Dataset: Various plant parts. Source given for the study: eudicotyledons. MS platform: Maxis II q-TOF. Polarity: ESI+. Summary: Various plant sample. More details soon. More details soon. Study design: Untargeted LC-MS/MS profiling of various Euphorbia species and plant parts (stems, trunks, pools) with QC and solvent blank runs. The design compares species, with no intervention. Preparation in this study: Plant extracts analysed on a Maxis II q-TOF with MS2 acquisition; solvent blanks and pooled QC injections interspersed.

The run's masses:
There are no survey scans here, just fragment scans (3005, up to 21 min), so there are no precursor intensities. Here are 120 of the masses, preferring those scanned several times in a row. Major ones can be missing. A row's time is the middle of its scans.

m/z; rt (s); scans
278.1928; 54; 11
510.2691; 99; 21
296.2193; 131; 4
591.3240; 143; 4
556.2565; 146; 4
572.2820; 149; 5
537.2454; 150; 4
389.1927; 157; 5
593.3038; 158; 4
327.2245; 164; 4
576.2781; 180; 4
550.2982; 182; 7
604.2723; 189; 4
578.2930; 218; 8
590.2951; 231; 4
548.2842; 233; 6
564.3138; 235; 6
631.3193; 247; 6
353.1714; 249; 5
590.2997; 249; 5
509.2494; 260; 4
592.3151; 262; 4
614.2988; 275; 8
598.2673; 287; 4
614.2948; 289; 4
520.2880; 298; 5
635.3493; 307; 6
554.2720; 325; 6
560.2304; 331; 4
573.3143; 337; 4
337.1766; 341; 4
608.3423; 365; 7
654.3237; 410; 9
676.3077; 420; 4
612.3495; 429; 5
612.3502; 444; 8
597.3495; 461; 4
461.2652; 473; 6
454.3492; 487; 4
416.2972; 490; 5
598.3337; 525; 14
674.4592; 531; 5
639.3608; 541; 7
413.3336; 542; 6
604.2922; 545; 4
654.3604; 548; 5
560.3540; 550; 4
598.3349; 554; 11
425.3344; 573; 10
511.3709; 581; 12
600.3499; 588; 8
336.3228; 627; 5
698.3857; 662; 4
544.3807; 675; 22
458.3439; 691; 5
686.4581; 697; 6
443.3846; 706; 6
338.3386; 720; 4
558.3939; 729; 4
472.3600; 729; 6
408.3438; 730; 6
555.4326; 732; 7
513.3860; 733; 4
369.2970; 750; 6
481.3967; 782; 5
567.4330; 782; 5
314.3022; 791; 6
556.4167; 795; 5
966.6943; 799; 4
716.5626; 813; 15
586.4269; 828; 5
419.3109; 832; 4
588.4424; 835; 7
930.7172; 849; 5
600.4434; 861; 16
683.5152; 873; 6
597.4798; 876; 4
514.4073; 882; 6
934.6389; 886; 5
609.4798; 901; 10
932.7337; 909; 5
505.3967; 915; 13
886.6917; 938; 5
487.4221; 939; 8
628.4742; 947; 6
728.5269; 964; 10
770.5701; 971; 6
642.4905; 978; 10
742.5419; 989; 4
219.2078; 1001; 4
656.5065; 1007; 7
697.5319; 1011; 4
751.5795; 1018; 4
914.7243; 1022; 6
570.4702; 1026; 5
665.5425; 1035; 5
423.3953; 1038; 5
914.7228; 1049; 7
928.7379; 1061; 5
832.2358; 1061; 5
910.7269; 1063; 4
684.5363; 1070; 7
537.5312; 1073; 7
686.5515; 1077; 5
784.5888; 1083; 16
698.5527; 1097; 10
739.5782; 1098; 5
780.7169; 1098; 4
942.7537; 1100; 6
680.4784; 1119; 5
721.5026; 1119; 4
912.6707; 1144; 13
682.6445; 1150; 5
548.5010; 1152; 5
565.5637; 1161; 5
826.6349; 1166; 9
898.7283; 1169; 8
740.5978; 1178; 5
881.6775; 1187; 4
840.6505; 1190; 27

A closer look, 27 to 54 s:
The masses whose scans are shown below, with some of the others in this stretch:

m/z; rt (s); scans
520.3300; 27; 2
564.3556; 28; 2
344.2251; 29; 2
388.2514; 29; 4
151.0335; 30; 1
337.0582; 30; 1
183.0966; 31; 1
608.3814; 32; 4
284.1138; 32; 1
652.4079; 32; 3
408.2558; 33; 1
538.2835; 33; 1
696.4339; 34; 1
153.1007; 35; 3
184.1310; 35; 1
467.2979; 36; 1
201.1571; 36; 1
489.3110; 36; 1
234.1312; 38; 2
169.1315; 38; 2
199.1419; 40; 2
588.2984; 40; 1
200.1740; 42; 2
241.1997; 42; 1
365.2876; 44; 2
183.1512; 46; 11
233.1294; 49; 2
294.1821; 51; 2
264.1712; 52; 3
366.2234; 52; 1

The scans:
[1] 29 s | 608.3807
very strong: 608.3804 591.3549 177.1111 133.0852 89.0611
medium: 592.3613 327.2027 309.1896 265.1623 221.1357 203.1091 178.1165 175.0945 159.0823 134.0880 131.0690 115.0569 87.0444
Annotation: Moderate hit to HO-PEG13-OH, O(CCO)CCOCCOCCOCCOCCOCCOCCOCCOCCOCCOCCOCCO; C26H54O14 as [M+NH4]+. The formula is firmer than the structure.
Peak assignments:
  87.0444 C4H7O2+
  89.0611 C4H9O2+
  133.0852 C6H13O3+
  177.1111 C8H17O4+
  221.1357 C10H21O5+
  265.1623 C12H25O6+
  591.3549 C26H55O14+
  608.3804 C26H58NO14+ (precursor)

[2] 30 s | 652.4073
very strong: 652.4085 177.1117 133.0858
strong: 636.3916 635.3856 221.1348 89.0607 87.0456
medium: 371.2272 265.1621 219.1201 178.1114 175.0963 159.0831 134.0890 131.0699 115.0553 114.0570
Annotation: [M+NH4]+ of C28H58O15. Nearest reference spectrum HO-PEG14-OH, OCCOCCOCCOCCOCCOCCOCCOCCOCCOCCOCCOCCOCCOCCO; the fit is partial, so an isomer is as likely.
Peak assignments:
  87.0456 C4H7O2+
  89.0607 C4H9O2+
  131.0699 C6H11O3+
  133.0858 C6H13O3+
  175.0963 C8H15O4+
  177.1117 C8H17O4+
  635.3856 C28H59O15+
  652.4085 C28H62NO15+ (precursor)

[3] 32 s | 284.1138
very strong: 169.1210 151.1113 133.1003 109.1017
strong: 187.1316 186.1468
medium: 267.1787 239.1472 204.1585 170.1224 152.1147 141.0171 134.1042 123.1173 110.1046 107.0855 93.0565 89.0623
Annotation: By mass alone: 123.1173 C9H15+, 109.1017 C8H13+.

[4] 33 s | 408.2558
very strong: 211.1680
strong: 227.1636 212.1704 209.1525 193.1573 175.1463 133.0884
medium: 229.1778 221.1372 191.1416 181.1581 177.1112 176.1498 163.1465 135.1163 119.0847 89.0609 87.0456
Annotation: By mass alone: 89.0609 C4H9O2+, 87.0456 C4H7O2+.

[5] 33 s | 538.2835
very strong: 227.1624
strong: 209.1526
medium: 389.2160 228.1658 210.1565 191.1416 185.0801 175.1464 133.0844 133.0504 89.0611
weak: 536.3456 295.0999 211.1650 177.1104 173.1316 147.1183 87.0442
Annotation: Ion C24H44NO12+, likely [M+NH4]+ of C24H40O12; structure open. Confidence 0.99.
Peak assignments:
  89.0611 C4H9O2+
  133.0504 C5H9O4+
  133.0844 C6H13O3+
  175.1464 C13H19+
  185.0801 C9H13O4+
  191.1416 C13H19O+
  209.1526 C13H21O2+
  227.1624 C13H23O3+
  389.2160 C19H33O8+

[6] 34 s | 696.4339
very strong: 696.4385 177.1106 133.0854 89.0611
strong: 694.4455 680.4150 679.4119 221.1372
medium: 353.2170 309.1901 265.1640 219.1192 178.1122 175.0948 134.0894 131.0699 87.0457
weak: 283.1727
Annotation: [M+NH4]+ of C30H62O16, probably HO-PEG15-OH, OCCOCCOCCOCCOCCOCCOCCOCCOCCOCCOCCOCCOCCOCCOCCO. Confidence 0.75.
Peak assignments:
  87.0457 C4H7O2+
  89.0611 C4H9O2+ (*CCOCCO)
  131.0699 C6H11O3+
  133.0854 C6H13O3+ (*CCOCCOCCO)
  175.0948 C8H15O4+
  177.1106 C8H17O4+ (*CCOCCOCCOCCO)
  221.1372 C10H21O5+ (*CCOCCOCCOCCOCCO)
  265.1640 C12H25O6+ (*CCOCCOCCOCCOCCOCCO)
  309.1901 C14H29O7+ (*CCOCCOCCOCCOCCOCCOCCO)
  353.2170 C16H33O8+ (*CCOCCOCCOCCOCCOCCOCCOCCO)
  679.4119 C30H63O16+
  696.4385 C30H66NO16+ (precursor)
Structure candidates for C30H62O16 [M+NH4]+, most likely first:
  HO-PEG15-OH, OCCOCCOCCOCCOCCOCCOCCOCCOCCOCCOCCOCCOCCOCCOCCO, p=0.75
  not listed, p=0.25

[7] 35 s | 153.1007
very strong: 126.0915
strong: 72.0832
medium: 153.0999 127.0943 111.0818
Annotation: Ion formula probably C8H13N2O+. Possibly formed in the source. Confidence 0.87.
Peak assignments:
  111.0818 C7H11O+
  126.0915 C7H12NO+

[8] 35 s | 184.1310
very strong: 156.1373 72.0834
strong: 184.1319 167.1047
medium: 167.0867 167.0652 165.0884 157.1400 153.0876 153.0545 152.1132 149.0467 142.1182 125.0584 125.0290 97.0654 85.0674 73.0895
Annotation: Ion formula probably C10H18NO2+. A better scan would help confirm this. Confidence 0.84.
Peak assignments:
  97.0654 C6H9O+
  125.0584 C7H9O2+
  156.1373 C9H18NO+
  167.1047 C10H15O2+
  184.1319 C10H18NO2+ (precursor)
Structure candidates for C10H17NO2 [M+H]+, most likely first:
  Methyprylon, CCC1(CC)C(=O)NCC(C)C1=O, p=0.25
  not listed, p=0.75

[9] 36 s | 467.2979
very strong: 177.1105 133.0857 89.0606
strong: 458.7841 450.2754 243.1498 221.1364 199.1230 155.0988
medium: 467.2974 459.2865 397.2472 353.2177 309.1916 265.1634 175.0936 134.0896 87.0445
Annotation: By mass alone: 89.0606 C4H9O2+, 87.0445 C4H7O2+.

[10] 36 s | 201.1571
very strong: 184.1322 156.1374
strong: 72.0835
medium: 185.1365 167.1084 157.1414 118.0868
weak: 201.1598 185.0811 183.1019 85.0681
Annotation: Ion C10H21N2O2+, likely [M+H]+ of C10H20N2O2; structure open. Confidence 0.74.
Peak assignments:
  118.0868 C5H12NO2+
  156.1374 C9H18NO+
  184.1322 C10H18NO2+
  201.1598 C10H21N2O2+ (precursor)
Structure candidates for C10H20N2O2 [M+H]+, most likely first:
  3-methyl-2-(pentanoylamino)butanamide, CCCCC(=O)NC(C(N)=O)C(C)C, p=0.07
  2-(2,2-dimethylpropanoylamino)-3-methylbutanamide, CC(C)C(NC(=O)C(C)(C)C)C(N)=O, p=0.07
  3-methyl-2-(3-methylbutanoylamino)butanamide, CC(C)CC(=O)NC(C(N)=O)C(C)C, p=0.04
  not listed, p=0.82

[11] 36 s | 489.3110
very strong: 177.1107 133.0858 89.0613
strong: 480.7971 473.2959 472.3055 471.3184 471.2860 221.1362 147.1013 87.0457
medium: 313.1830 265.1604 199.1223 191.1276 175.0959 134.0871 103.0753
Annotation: By mass alone: 89.0613 C4H9O2+, 87.0457 C4H7O2+.

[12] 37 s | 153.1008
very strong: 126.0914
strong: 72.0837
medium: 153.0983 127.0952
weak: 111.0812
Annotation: Ion formula probably C8H13N2O+. Possibly formed in the source. Confidence 0.86.
Peak assignments:
  126.0914 C7H12NO+

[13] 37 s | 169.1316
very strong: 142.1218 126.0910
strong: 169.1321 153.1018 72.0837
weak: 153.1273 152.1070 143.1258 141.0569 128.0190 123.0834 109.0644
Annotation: Ion C9H17N2O+, likely [M+H]+ of C9H16N2O; structure open. Confidence 0.81.
Peak assignments:
  126.0910 C7H12NO+
  142.1218 C8H16NO+
  153.1018 C8H13N2O+
  169.1321 C9H17N2O+ (precursor)

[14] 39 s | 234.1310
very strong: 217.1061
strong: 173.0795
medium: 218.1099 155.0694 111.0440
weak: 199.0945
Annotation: [M+NH4]+ of C10H16O5, probably Lactone G (AA-DEG), O=C1CCCCC(=O)OCCOCCO1. Confidence 0.85.
Peak assignments:
  111.0440 C6H7O2+
  155.0694 C8H11O3+
  173.0795 C8H13O4+
  217.1061 C10H17O5+
Structure candidates for C10H16O5 [M+NH4]+, most likely first:
  Lactone G (AA-DEG), O=C1CCCCC(=O)OCCOCCO1, p=0.85
  not listed, p=0.15

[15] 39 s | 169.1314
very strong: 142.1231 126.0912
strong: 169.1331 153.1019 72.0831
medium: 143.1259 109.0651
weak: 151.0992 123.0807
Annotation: Ion C9H17N2O+, likely [M+H]+ of C9H16N2O; structure open. Confidence 0.81.
Peak assignments:
  109.0651 C7H9O+
  126.0912 C7H12NO+
  142.1231 C8H16NO+
  153.1019 C8H13N2O+
  169.1331 C9H17N2O+ (precursor)

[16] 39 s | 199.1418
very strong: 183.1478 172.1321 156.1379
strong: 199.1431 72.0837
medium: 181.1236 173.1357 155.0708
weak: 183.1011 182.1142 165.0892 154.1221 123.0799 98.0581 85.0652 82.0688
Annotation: Ion formula probably C10H19N2O2+. A better scan would help confirm this. Confidence 0.64.
Peak assignments:
  156.1379 C9H18NO+
  172.1321 C9H18NO2+
  199.1431 C10H19N2O2+ (precursor)

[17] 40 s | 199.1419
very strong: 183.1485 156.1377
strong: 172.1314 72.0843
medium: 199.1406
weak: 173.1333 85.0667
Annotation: Ion formula probably C10H19N2O2+. A better scan would help confirm this.

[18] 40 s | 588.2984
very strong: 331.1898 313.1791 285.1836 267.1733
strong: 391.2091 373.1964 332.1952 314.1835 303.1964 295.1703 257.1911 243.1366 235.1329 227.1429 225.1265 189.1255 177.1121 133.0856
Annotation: Formula candidates: C28H46NO12+, score 0.23; C35H42NO7+, score 0.15.

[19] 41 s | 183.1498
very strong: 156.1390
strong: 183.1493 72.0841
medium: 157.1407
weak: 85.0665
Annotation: Ion formula probably C10H19N2O+. Confidence 0.59.
Peak assignments:
  156.1390 C9H18NO+
  183.1493 C10H19N2O+ (precursor)

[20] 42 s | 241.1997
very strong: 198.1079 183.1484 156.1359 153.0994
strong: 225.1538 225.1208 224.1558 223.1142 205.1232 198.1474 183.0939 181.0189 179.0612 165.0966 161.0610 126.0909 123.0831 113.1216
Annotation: Ion formula probably C12H25N4O+. This ion alone may not settle the call. Some main peaks are unassigned, so the spectrum may be mixed.

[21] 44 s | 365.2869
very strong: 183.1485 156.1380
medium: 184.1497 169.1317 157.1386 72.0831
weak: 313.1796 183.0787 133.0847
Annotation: Composition C20H37N4O2+; not identified further. Confidence 0.97.
Peak assignments:
  156.1380 C9H18NO+
  169.1317 C9H17N2O+
  183.1485 C10H19N2O+

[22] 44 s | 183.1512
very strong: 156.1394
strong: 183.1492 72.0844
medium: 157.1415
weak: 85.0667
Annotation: Composition C10H19N2O+; not identified further. Confidence 0.91.
Peak assignments:
  156.1394 C9H18NO+
  183.1492 C10H19N2O+ (precursor)

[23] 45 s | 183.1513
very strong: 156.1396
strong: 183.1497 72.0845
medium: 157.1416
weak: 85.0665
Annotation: Composition C10H19N2O+; not identified further. Confidence 0.91.
Peak assignments:
  156.1396 C9H18NO+
  183.1497 C10H19N2O+ (precursor)

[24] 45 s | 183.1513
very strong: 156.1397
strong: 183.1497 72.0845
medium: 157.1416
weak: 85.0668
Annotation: Composition C10H19N2O+; not identified further. Confidence 0.91.
Peak assignments:
  156.1397 C9H18NO+
  183.1497 C10H19N2O+ (precursor)

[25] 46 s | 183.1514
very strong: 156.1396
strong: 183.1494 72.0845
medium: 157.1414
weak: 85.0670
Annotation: Ion C10H19N2O+, likely [M+H]+ of C10H18N2O; structure open. A better scan would help confirm this. Confidence 0.81.
Peak assignments:
  156.1396 C9H18NO+
  183.1494 C10H19N2O+ (precursor)

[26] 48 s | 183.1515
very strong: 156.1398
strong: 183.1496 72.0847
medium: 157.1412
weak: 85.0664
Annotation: Composition C10H19N2O+; not identified further. Confidence 0.91.
Peak assignments:
  156.1398 C9H18NO+
  183.1496 C10H19N2O+ (precursor)

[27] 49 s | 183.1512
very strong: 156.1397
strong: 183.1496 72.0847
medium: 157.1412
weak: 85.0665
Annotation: Composition C10H19N2O+; not identified further. Confidence 0.91.
Peak assignments:
  156.1397 C9H18NO+
  183.1496 C10H19N2O+ (precursor)

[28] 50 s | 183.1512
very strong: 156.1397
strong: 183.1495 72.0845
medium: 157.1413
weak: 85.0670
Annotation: Composition C10H19N2O+; not identified further. Confidence 0.91.
Peak assignments:
  156.1397 C9H18NO+
  183.1495 C10H19N2O+ (precursor)

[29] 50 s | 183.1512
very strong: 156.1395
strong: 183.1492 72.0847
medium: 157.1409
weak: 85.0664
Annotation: Composition C10H19N2O+; not identified further. Confidence 0.91.
Peak assignments:
  156.1395 C9H18NO+
  183.1492 C10H19N2O+ (precursor)

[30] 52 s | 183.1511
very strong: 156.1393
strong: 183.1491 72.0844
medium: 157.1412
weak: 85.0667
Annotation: Ion C10H19N2O+, likely [M+H]+ of C10H18N2O; structure open. A better scan would help confirm this. Confidence 0.89.
Peak assignments:
  156.1393 C9H18NO+
  183.1491 C10H19N2O+ (precursor)
Structure candidates, most likely first:
  N-(1-cyano-2-methylpropyl)-3-methylbutanamide, CC(C)CC(=O)NC(C#N)C(C)C as [M+H]+, p=0.07
  Valrocemide, CCCC(CCC)C(=O)NCC(N)=O as [M+H-H2O]+, p=0.03
  N-(1-cyano-2-methylpropyl)-2,2-dimethylpropanamide, CC(C)C(C#N)NC(=O)C(C)(C)C as [M+H]+, p=0.03
  not listed, p=0.87

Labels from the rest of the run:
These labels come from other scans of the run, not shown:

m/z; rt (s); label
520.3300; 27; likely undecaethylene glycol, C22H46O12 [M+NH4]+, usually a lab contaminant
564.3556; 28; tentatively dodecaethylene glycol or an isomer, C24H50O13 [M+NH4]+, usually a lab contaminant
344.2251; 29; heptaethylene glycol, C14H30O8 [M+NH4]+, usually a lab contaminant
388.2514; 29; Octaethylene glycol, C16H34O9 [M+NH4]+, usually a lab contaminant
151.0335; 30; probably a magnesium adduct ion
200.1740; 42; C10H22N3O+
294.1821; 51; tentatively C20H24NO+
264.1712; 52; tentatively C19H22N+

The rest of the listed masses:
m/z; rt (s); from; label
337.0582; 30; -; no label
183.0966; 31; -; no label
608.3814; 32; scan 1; tentatively HO-PEG13-OH or an isomer, C26H54O14 [M+NH4]+, usually a lab contaminant
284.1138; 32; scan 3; no label
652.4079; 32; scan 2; tentatively HO-PEG14-OH or an isomer, C28H58O15 [M+NH4]+, usually a lab contaminant
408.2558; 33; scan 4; no label
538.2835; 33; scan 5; probably C24H40O12 [M+NH4]+
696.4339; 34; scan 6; likely HO-PEG15-OH, C30H62O16 [M+NH4]+, usually a lab contaminant
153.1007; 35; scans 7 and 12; tentatively C8H13N2O+
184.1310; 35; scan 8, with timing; probably [M+H-NH3]+ of the molecule that gives 201.1571 (C10H20N2O2)
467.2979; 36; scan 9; no label
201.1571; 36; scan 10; probably C10H20N2O2 [M+H]+
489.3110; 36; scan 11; no label
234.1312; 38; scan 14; likely Lactone G (AA-DEG), C10H16O5 [M+NH4]+, usually a lab contaminant
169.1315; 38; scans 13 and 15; probably C9H16N2O [M+H]+
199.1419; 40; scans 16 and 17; tentatively C10H19N2O2+
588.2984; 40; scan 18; no label
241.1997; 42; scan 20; tentatively C12H25N4O+ (the spectrum may be mixed)
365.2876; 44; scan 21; C20H37N4O2+
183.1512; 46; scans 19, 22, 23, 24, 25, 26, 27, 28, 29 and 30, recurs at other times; probably C10H18N2O [M+H]+ (perhaps background, or a peak's tail)
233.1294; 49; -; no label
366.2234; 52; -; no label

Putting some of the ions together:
- At 36 s, 2 masses probably come from one molecule, C10H20N2O2: 201.1571 [M+H]+ and 184.1310 [M+H-NH3]+.